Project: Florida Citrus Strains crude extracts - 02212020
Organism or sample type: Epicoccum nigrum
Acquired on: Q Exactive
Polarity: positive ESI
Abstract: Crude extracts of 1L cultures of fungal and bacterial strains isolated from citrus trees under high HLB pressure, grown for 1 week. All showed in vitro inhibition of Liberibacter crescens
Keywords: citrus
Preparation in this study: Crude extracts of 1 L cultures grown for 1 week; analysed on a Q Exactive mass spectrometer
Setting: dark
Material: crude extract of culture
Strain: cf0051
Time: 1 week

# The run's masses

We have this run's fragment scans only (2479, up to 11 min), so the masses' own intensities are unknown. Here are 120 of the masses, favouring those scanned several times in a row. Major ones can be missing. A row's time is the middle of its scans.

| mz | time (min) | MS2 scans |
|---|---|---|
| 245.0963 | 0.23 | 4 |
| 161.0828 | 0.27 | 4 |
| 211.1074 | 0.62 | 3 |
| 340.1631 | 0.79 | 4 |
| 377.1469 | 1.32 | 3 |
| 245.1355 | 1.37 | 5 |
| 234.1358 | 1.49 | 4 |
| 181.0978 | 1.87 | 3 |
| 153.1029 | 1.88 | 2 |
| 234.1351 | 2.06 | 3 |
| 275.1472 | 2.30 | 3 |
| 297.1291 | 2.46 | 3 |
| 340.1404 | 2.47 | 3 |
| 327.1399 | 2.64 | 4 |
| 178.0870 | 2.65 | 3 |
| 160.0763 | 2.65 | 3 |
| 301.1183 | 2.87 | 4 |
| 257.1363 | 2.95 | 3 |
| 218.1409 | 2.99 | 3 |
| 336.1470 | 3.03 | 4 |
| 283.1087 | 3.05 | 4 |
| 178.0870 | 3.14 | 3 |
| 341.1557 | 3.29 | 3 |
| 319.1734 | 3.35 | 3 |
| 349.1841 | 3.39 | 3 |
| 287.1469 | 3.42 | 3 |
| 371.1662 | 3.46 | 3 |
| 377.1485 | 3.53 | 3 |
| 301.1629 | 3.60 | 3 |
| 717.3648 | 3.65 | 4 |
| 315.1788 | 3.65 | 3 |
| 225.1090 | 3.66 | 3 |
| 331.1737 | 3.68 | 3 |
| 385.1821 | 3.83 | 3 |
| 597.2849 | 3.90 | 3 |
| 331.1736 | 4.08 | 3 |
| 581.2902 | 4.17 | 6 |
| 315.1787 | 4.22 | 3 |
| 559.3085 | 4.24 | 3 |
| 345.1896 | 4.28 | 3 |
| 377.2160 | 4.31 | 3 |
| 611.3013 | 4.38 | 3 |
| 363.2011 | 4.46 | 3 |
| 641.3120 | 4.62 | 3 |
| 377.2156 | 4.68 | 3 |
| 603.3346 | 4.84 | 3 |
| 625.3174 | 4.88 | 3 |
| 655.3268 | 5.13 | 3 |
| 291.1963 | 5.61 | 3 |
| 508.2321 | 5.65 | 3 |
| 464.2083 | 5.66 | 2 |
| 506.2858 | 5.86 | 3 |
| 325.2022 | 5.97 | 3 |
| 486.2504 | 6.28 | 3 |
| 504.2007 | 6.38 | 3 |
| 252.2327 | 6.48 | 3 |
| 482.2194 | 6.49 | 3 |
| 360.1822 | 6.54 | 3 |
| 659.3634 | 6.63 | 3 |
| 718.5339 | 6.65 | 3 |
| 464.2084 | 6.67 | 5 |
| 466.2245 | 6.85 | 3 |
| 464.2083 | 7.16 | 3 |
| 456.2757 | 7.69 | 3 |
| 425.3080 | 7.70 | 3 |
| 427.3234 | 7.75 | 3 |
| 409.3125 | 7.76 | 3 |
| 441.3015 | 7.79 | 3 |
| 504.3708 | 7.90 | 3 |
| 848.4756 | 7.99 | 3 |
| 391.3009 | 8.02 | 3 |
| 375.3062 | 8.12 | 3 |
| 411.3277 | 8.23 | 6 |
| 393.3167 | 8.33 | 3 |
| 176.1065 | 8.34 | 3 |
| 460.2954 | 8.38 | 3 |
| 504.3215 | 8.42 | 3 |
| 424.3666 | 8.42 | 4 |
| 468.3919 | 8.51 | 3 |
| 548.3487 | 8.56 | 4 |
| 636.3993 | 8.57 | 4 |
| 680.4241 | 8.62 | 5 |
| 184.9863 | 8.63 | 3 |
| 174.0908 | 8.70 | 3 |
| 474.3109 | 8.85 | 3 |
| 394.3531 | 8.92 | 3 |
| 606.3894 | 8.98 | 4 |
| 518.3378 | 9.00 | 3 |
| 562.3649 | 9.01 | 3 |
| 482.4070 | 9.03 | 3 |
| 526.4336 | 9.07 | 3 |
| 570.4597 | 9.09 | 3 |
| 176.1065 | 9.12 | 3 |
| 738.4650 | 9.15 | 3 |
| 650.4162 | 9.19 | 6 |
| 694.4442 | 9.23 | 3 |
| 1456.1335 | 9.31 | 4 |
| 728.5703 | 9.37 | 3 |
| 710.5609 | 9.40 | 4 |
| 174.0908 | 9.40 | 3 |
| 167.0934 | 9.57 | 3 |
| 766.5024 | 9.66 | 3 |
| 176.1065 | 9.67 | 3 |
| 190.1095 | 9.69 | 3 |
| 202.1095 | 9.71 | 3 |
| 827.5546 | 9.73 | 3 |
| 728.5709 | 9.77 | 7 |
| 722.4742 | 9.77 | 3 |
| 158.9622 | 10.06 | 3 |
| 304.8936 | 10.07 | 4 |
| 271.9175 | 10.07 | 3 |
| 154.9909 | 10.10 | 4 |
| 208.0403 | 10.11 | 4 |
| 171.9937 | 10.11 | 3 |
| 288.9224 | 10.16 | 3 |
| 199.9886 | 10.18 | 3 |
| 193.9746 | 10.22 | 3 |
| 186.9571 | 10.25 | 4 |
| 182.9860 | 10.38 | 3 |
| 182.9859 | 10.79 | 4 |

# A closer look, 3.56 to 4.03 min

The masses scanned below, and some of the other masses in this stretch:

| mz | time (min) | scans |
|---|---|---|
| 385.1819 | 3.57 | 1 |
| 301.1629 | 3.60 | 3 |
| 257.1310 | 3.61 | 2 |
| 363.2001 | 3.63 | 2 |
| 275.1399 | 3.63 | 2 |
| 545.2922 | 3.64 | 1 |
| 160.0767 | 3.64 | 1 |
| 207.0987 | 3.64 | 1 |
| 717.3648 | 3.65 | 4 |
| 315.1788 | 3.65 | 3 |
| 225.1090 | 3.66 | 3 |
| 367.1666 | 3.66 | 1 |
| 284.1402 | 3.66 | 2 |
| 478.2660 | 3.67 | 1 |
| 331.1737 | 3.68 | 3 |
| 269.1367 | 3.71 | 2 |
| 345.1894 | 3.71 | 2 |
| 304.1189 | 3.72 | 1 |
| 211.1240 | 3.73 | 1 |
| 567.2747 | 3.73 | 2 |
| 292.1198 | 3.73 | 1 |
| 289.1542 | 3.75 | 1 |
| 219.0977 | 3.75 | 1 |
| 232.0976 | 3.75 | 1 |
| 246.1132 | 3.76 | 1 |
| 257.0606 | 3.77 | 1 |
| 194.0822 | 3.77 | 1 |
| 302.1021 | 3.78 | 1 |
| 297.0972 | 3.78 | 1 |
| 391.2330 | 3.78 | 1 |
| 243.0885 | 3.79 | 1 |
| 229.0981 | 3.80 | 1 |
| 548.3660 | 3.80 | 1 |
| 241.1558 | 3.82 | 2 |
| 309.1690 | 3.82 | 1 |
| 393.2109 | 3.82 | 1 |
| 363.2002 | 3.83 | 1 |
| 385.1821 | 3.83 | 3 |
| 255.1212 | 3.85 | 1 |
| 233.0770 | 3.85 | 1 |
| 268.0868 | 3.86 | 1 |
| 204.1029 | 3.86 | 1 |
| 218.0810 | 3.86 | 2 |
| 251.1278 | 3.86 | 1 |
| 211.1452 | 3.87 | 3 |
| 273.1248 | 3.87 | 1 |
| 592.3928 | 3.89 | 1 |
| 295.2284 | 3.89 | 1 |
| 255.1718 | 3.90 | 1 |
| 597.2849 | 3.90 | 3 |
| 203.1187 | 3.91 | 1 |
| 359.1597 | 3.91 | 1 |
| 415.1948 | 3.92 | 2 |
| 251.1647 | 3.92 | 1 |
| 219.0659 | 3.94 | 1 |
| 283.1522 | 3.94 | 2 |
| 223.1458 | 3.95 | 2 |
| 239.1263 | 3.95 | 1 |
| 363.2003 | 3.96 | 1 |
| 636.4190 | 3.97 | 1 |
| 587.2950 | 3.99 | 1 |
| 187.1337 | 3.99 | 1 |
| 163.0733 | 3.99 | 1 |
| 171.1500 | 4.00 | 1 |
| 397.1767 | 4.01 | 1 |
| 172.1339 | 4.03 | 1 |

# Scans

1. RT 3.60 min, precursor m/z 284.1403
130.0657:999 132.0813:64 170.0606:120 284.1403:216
C16H17N3O2, seen as [M+H]+. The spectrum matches cyclo(L-Trp-L-Pro), O=C1NC(Cc2c[nH]c3ccccc23)C(=O)N2CCCC12 (MSI level 2).
Annotated peaks:
- m/z 130.0657 C9H8N+ indolylmethyl (quinolinium)
- m/z 132.0813 C9H10N+
- m/z 170.0606 C11H8NO+
- m/z 284.1403 C16H18N3O2+ (precursor)

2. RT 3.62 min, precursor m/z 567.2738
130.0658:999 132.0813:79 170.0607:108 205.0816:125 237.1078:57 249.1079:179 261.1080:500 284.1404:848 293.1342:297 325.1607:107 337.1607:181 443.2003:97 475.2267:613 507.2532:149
Appears at about the same time as scan 1, and together they fit one molecule, C16H17N3O2, as [M+H]+ there and [2M+H]+ here. The ion is then C32H35N6O4+.
Annotated peaks:
- m/z 130.0658 C9H8N+
- m/z 132.0813 C9H10N+
- m/z 170.0607 C11H8NO+
- m/z 284.1404 C16H18N3O2+
- m/z 293.1342 C23H17+
- m/z 325.1607 C24H21O+
- m/z 337.1607 C25H21O+
- m/z 443.2003 C27H27N2O4+
- m/z 475.2267 C29H27N6O+
- m/z 507.2532 C30H31N6O2+

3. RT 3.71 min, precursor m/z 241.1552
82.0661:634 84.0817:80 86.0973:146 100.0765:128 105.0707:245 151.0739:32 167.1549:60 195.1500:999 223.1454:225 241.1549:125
Ion formula C12H21N2O3+; adduct and structure open. (p = 1.00).
Annotated peaks:
- m/z 82.0661 C5H8N+
- m/z 84.0817 C5H10N+
- m/z 86.0973 C5H12N+
- m/z 100.0765 C5H10NO+
- m/z 105.0707 C8H9+
- m/z 167.1549 C10H19N2+
- m/z 195.1500 C11H19N2O+
- m/z 223.1454 C12H19N2O2+
- m/z 241.1549 C12H21N2O3+ (precursor)

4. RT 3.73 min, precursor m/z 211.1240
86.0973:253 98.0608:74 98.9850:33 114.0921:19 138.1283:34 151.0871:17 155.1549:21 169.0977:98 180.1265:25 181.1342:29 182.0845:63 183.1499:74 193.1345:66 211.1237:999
Best ion formula, uncertain: C14H15N2+. The call may need more than this one scan.

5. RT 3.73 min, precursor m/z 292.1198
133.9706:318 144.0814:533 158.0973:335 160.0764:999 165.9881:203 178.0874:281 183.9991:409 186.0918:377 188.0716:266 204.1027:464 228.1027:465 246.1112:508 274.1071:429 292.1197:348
Best ion formula, uncertain: C15H18NO5+. (p = 0.78).
Annotated peaks:
- m/z 144.0814 C10H10N+
- m/z 158.0973 C11H12N+
- m/z 160.0764 C10H10NO+
- m/z 178.0874 C10H12NO2+
- m/z 186.0918 C12H12NO+
- m/z 188.0716 C11H10NO2+
- m/z 204.1027 C12H14NO2+
- m/z 228.1027 C14H14NO2+
- m/z 292.1197 C15H18NO5+ (precursor)

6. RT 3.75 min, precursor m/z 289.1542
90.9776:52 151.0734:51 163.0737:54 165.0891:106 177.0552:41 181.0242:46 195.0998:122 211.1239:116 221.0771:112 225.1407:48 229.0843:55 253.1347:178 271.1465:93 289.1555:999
Best ion formula, uncertain: C14H22N2NaO3+. This ion alone may not settle the call.

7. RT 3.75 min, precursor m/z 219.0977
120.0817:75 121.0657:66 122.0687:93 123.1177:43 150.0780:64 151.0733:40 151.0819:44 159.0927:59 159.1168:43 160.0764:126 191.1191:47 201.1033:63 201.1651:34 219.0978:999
Small ions: 159.0927 C10H11N2+, 150.0780 C6H8N5+, 120.0817 C8H10N+.

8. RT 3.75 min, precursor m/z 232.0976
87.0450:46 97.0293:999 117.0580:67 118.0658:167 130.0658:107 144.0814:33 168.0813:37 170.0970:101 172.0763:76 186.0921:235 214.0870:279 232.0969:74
Likely formula C13H13NO3 ([M+H]+, ion C13H14NO3+). (p = 0.97).
Annotated peaks:
- m/z 87.0450 C4H7O2+
- m/z 97.0293 C5H5O2+
- m/z 118.0658 C8H8N+
- m/z 130.0658 C9H8N+
- m/z 170.0970 C12H12N+
- m/z 172.0763 C11H10NO+
- m/z 186.0921 C12H12NO+
- m/z 214.0870 C13H12NO2+
- m/z 232.0969 C13H14NO3+ (precursor)

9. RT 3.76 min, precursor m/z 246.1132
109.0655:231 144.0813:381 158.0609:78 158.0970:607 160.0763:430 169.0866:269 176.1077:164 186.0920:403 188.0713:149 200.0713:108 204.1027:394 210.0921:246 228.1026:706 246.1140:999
Ion formula C14H16NO3+; adduct and structure open. (p = 1.00).
Annotated peaks:
- m/z 109.0655 C7H9O+
- m/z 144.0813 C10H10N+
- m/z 158.0609 C10H8NO+
- m/z 158.0970 C11H12N+
- m/z 160.0763 C10H10NO+
- m/z 169.0866 C9H13O3+
- m/z 176.1077 C11H14NO+
- m/z 186.0920 C12H12NO+
- m/z 188.0713 C11H10NO2+
- m/z 200.0713 C12H10NO2+
- m/z 204.1027 C12H14NO2+
- m/z 210.0921 C14H12NO+
- m/z 228.1026 C14H14NO2+
- m/z 246.1140 C14H16NO3+ (precursor)

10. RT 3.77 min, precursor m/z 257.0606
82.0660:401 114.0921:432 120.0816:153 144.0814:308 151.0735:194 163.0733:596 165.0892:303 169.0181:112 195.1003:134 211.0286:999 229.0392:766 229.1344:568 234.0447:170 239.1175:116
Small ions: 120.0816 C8H10N+, 114.0921 C6H12NO+, 82.0660 C5H8N+.

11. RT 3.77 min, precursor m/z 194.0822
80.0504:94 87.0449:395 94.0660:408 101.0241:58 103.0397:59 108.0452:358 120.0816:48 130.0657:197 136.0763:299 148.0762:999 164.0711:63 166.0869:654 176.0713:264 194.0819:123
Ion formula C10H12NO3+; adduct and structure open. (p = 1.00).
Annotated peaks:
- m/z 80.0504 C5H6N+
- m/z 87.0449 C4H7O2+
- m/z 94.0660 C6H8N+
- m/z 101.0241 C4H5O3+
- m/z 103.0397 C4H7O3+
- m/z 108.0452 C6H6NO+
- m/z 120.0816 C8H10N+
- m/z 130.0657 C9H8N+
- m/z 136.0763 C8H10NO+
- m/z 148.0762 C9H10NO+
- m/z 164.0711 C9H10NO2+
- m/z 166.0869 C9H12NO2+
- m/z 176.0713 C10H10NO2+
- m/z 194.0819 C10H12NO3+ (precursor)

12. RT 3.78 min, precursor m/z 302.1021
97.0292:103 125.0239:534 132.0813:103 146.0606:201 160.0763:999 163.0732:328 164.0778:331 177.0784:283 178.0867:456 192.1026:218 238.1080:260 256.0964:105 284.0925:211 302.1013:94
Losses from the precursor: H2O to 284.0925, CH2O2 to 256.0964. Small ions: 132.0813 C9H10N+, 125.0239 C6H5O3+, 97.0292 C5H5O2+.

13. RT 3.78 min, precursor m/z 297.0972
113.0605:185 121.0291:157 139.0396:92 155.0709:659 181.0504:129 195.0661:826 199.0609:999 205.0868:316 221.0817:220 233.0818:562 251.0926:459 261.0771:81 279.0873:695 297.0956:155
Best ion formula, uncertain: C14H17O7+. (p = 0.60).
Annotated peaks:
- m/z 113.0605 C6H9O2+
- m/z 121.0291 C7H5O2+
- m/z 139.0396 C7H7O3+
- m/z 155.0709 C8H11O3+
- m/z 181.0504 C9H9O4+
- m/z 195.0661 C10H11O4+
- m/z 199.0609 C9H11O5+
- m/z 205.0868 C12H13O3+
- m/z 221.0817 C12H13O4+
- m/z 233.0818 C13H13O4+
- m/z 251.0926 C13H15O5+
- m/z 261.0771 C14H13O5+
- m/z 279.0873 C14H15O6+
- m/z 297.0956 C14H17O7+ (precursor)

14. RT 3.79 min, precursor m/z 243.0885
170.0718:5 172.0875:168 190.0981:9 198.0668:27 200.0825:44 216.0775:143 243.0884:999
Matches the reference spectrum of lumichrome. Formula C12H10N4O2, ion [M+H]+, structure Cc1cc2nc3nc(O)nc(O)c3nc2cc1C.
Annotated peaks:
- m/z 172.0875 C10H10N3+
- m/z 198.0668 C11H8N3O+
- m/z 200.0825 C11H10N3O+
- m/z 216.0775 C11H10N3O2+
- m/z 243.0884 C12H11N4O2+ (precursor)

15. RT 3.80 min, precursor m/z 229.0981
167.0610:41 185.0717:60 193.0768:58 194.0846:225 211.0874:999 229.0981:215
Ion formula C13H13N2O2+; adduct and structure open. (p = 0.99). Likely class: Harmala alkaloids.
Annotated peaks:
- m/z 167.0610 C11H7N2+
- m/z 185.0717 C11H9N2O+
- m/z 193.0768 C13H9N2+
- m/z 194.0846 C13H10N2+•
- m/z 211.0874 C13H11N2O+
- m/z 229.0981 C13H13N2O2+ (precursor)

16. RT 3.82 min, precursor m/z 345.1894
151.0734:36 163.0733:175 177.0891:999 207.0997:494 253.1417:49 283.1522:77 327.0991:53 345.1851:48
Best ion formula, uncertain: C13H25N6O5+. This ion alone may not settle the call. (p = 0.87).
Annotated peaks:
- m/z 163.0733 C6H7N6+
- m/z 177.0891 C7H9N6+
- m/z 253.1417 C10H17N6O2+
- m/z 283.1522 C11H19N6O3+

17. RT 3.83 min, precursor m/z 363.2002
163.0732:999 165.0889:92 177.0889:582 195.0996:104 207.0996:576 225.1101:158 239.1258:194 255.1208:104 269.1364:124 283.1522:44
Likely formula C13H26N6O6 ([M+H]+, ion C13H27N6O6+). (p = 0.93). Likely class: Organonitrogen compounds.
Structure candidates for C13H26N6O6 [M+H]+, most likely first:
- COCN(CO)c1nc(N(CO)COC)nc(N(COC)COC)n1 0.46
- COCN(COC)c1nc(N(CO)CO)nc(N(COC)COC)n1 0.23
- something else 0.31
Annotated peaks:
- m/z 207.0996 C7H15N2O5+
- m/z 225.1101 C7H17N2O6+
- m/z 239.1258 C8H19N2O6+
- m/z 269.1364 C10H17N6O3+
- m/z 283.1522 C11H19N6O3+

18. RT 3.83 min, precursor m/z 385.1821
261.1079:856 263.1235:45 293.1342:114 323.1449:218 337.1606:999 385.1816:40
Comes out with scan 17, and together they fit one molecule, C13H26N6O6, as [M+H]+ there and [M+Na]+ here. The ion is then C13H26N6NaO6+.
Structure candidates for C13H26N6O6 [M+Na]+, most likely first:
- COCN(COC)c1nc(N(CO)CO)nc(N(COC)COC)n1 0.32
- COCN(CO)c1nc(N(CO)COC)nc(N(COC)COC)n1 0.12
- something else 0.56
Annotated peaks:
- m/z 261.1079 C8H18N2NaO6+
- m/z 293.1342 C10H18N6NaO3+
- m/z 323.1449 C11H20N6NaO4+
- m/z 337.1606 C12H22N6NaO4+
- m/z 385.1816 C13H26N6NaO6+ (precursor)

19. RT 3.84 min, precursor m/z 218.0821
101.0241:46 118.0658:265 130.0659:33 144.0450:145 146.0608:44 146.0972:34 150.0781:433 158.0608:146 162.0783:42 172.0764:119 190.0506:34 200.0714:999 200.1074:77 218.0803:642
Losses from the precursor: H2O to 200.0714, CH2O2 to 172.0764, C2H4O2 to 158.0608. Small ions: 118.0658 C8H8N+.

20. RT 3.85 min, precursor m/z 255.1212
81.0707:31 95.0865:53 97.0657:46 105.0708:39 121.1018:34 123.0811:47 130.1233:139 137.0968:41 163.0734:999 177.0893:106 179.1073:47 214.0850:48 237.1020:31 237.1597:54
Small ions: 95.0865 C7H11+.

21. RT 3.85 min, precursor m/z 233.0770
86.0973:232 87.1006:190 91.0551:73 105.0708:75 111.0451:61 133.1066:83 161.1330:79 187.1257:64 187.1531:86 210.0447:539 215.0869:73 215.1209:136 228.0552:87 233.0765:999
Small ions: 105.0708 C8H9+, 91.0551 C7H7+.

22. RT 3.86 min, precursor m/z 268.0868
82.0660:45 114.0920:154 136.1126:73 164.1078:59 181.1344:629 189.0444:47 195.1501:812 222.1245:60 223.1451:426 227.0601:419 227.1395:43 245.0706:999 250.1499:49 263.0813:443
Small ions: 164.1078 C10H14NO+, 136.1126 C9H14N+, 114.0920 C6H12NO+.

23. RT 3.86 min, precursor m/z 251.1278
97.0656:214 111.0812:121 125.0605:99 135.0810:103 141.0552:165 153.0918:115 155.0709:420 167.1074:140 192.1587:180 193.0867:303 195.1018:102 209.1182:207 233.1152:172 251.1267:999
Best ion formula, uncertain: C13H16N4Na+. This ion alone may not settle the call.

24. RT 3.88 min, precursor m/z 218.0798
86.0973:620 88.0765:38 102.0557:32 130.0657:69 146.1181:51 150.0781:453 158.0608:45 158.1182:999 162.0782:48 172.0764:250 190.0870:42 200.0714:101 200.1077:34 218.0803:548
Ion formula C10H13NNaO3+; adduct and structure open. This ion alone may not settle the call.

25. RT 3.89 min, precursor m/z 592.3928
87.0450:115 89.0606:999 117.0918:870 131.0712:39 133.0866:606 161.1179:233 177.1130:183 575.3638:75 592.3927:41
Tentatively CCOCCOCCOCCOCCOCCOCCOCCOCCOCCOCCOCCOCCO (C26H54O13, [M+NH4]+). (p = 0.60). Likely class: Organooxygen compounds.
Structure candidates for C26H54O13 [M+NH4]+, most likely first:
- CCOCCOCCOCCOCCOCCOCCOCCOCCOCCOCCOCCOCCO 0.60
- something else 0.40
Annotated peaks:
- m/z 87.0450 C4H7O2+
- m/z 89.0606 C4H9O2+
- m/z 117.0918 C6H13O2+
- m/z 133.0866 C6H13O3+
- m/z 161.1179 C8H17O3+
- m/z 177.1130 C8H17O4+
- m/z 592.3927 C26H58NO13+ (precursor)

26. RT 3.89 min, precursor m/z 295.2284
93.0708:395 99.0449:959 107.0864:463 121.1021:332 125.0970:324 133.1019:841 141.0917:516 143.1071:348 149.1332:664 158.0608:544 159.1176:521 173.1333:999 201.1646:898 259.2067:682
Likely formula C18H30O3 ([M+H]+, ion C18H31O3+). (p = 0.92).
Annotated peaks:
- m/z 93.0708 C7H9+
- m/z 99.0449 C5H7O2+
- m/z 107.0864 C8H11+
- m/z 121.1021 C9H13+
- m/z 125.0970 C8H13O+
- m/z 133.1019 C10H13+
- m/z 141.0917 C8H13O2+
- m/z 143.1071 C8H15O2+
- m/z 149.1332 C11H17+
- m/z 159.1176 C12H15+
- m/z 201.1646 C15H21+
- m/z 259.2067 C18H27O+

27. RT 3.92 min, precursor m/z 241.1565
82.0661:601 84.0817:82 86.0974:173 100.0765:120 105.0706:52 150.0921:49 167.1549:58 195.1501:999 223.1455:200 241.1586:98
Ion formula C12H21N2O3+; adduct and structure open. (p = 1.00). Likely class: Carboxylic acids and derivatives.
Annotated peaks:
- m/z 82.0661 C5H8N+
- m/z 84.0817 C5H10N+
- m/z 86.0974 C5H12N+
- m/z 100.0765 C5H10NO+
- m/z 105.0706 C8H9+
- m/z 150.0921 C9H12NO+
- m/z 167.1549 C10H19N2+
- m/z 195.1501 C11H19N2O+
- m/z 223.1455 C12H19N2O2+
- m/z 241.1586 C12H21N2O3+ (precursor)

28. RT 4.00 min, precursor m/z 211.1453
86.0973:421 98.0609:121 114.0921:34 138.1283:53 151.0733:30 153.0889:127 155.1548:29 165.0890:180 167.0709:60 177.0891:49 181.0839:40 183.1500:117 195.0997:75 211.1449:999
Ion formula C11H19N2O2+; adduct and structure open. (p = 0.96). Likely class: Carboxylic acids and derivatives.
Annotated peaks:
- m/z 86.0973 C5H12N+
- m/z 98.0609 C5H8NO+
- m/z 114.0921 C6H12NO+
- m/z 138.1283 C9H16N+
- m/z 155.1548 C9H19N2+
- m/z 183.1500 C10H19N2O+
- m/z 211.1449 C11H19N2O2+ (precursor)

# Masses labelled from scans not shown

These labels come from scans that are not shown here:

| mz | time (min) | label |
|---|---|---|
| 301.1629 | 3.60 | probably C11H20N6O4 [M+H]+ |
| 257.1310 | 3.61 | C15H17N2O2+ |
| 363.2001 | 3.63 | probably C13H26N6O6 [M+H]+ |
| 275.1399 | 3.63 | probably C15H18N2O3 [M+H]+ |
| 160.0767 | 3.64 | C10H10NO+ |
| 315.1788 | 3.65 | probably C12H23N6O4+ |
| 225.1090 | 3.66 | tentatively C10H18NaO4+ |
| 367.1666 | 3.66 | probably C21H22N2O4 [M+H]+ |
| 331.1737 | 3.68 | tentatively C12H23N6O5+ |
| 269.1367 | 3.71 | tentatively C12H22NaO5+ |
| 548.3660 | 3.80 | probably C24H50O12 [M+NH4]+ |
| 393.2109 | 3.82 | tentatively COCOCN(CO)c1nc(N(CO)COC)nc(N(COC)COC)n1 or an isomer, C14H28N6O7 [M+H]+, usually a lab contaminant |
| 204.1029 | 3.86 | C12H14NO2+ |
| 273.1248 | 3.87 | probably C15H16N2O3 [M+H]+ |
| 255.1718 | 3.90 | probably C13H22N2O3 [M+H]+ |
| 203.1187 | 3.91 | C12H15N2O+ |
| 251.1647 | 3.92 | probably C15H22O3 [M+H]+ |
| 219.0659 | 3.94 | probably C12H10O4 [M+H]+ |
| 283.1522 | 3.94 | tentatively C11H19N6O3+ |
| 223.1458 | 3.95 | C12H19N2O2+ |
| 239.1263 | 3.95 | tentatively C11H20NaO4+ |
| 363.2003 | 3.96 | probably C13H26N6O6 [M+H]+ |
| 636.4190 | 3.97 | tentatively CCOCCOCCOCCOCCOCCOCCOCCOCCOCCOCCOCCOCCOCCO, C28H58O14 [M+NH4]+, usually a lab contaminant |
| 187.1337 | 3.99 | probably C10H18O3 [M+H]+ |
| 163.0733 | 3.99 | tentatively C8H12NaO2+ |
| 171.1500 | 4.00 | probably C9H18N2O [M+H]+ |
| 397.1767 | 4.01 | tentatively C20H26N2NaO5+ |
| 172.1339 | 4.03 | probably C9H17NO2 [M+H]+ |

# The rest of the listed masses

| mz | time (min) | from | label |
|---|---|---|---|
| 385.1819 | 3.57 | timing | probably [M+Na]+ of the molecule that gives 363.2001 (C13H26N6O6) |
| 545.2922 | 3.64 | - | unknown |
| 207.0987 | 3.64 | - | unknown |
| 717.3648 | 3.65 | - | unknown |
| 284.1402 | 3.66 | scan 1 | putatively cyclo(L-Trp-L-Pro), C16H17N3O2 [M+H]+ |
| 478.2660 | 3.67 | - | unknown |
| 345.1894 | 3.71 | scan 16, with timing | probably [M+H-H2O]+ of the molecule that gives 363.2001 (C13H26N6O6) |
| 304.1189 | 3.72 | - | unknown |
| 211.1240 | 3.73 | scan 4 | tentatively C14H15N2+ |
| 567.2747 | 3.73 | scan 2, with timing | probably [2M+H]+ of the molecule that gives 284.1402 (putatively cyclo(L-Trp-L-Pro)) |
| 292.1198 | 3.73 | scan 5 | tentatively C15H18NO5+ |
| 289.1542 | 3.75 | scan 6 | tentatively C14H22N2NaO3+ |
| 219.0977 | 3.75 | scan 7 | unknown |
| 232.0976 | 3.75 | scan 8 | probably C13H13NO3 [M+H]+ |
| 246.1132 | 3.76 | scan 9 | C14H16NO3+ |
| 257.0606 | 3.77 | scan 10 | unknown |
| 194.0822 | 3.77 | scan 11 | C10H12NO3+ |
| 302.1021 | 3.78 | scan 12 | unknown |
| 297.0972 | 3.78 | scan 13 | tentatively C14H17O7+ |
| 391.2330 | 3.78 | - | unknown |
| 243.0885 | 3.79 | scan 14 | putatively lumichrome, C12H10N4O2 [M+H]+ |
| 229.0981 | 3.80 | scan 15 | C13H13N2O2+ |
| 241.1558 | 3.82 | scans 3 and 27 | C12H21N2O3+ |
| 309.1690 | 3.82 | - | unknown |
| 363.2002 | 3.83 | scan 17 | probably C13H26N6O6 [M+H]+ |
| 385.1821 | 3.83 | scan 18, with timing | probably [M+Na]+ of the molecule that gives 363.2002 (C13H26N6O6) |
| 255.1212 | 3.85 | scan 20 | unknown |
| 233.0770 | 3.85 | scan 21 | unknown |
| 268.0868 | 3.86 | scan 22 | unknown |
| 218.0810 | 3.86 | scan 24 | probably C10H13NNaO3+ |
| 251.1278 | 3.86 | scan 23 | tentatively C13H16N4Na+ |
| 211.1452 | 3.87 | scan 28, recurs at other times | C11H19N2O2+ (perhaps background, or a peak's tail) |
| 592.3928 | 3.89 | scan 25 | tentatively CCOCCOCCOCCOCCOCCOCCOCCOCCOCCOCCOCCOCCO, C26H54O13 [M+NH4]+, usually a lab contaminant |
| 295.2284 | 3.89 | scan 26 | probably C18H30O3 [M+H]+ |
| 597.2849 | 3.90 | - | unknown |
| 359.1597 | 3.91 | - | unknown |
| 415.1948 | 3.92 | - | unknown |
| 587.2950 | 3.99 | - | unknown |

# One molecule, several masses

- At 3.63 min, 3 masses probably come from one molecule, C13H26N6O6: 363.2001 [M+H]+, 385.1819 [M+Na]+ and 345.1894 [M+H-H2O]+.
- At 3.66 min, 2 masses probably come from one molecule, putatively cyclo(L-Trp-L-Pro) (C16H17N3O2): 284.1402 [M+H]+ and 567.2747 [2M+H]+.
- At 3.83 min, 2 masses probably come from one molecule, C13H26N6O6: 363.2002 [M+H]+ and 385.1821 [M+Na]+.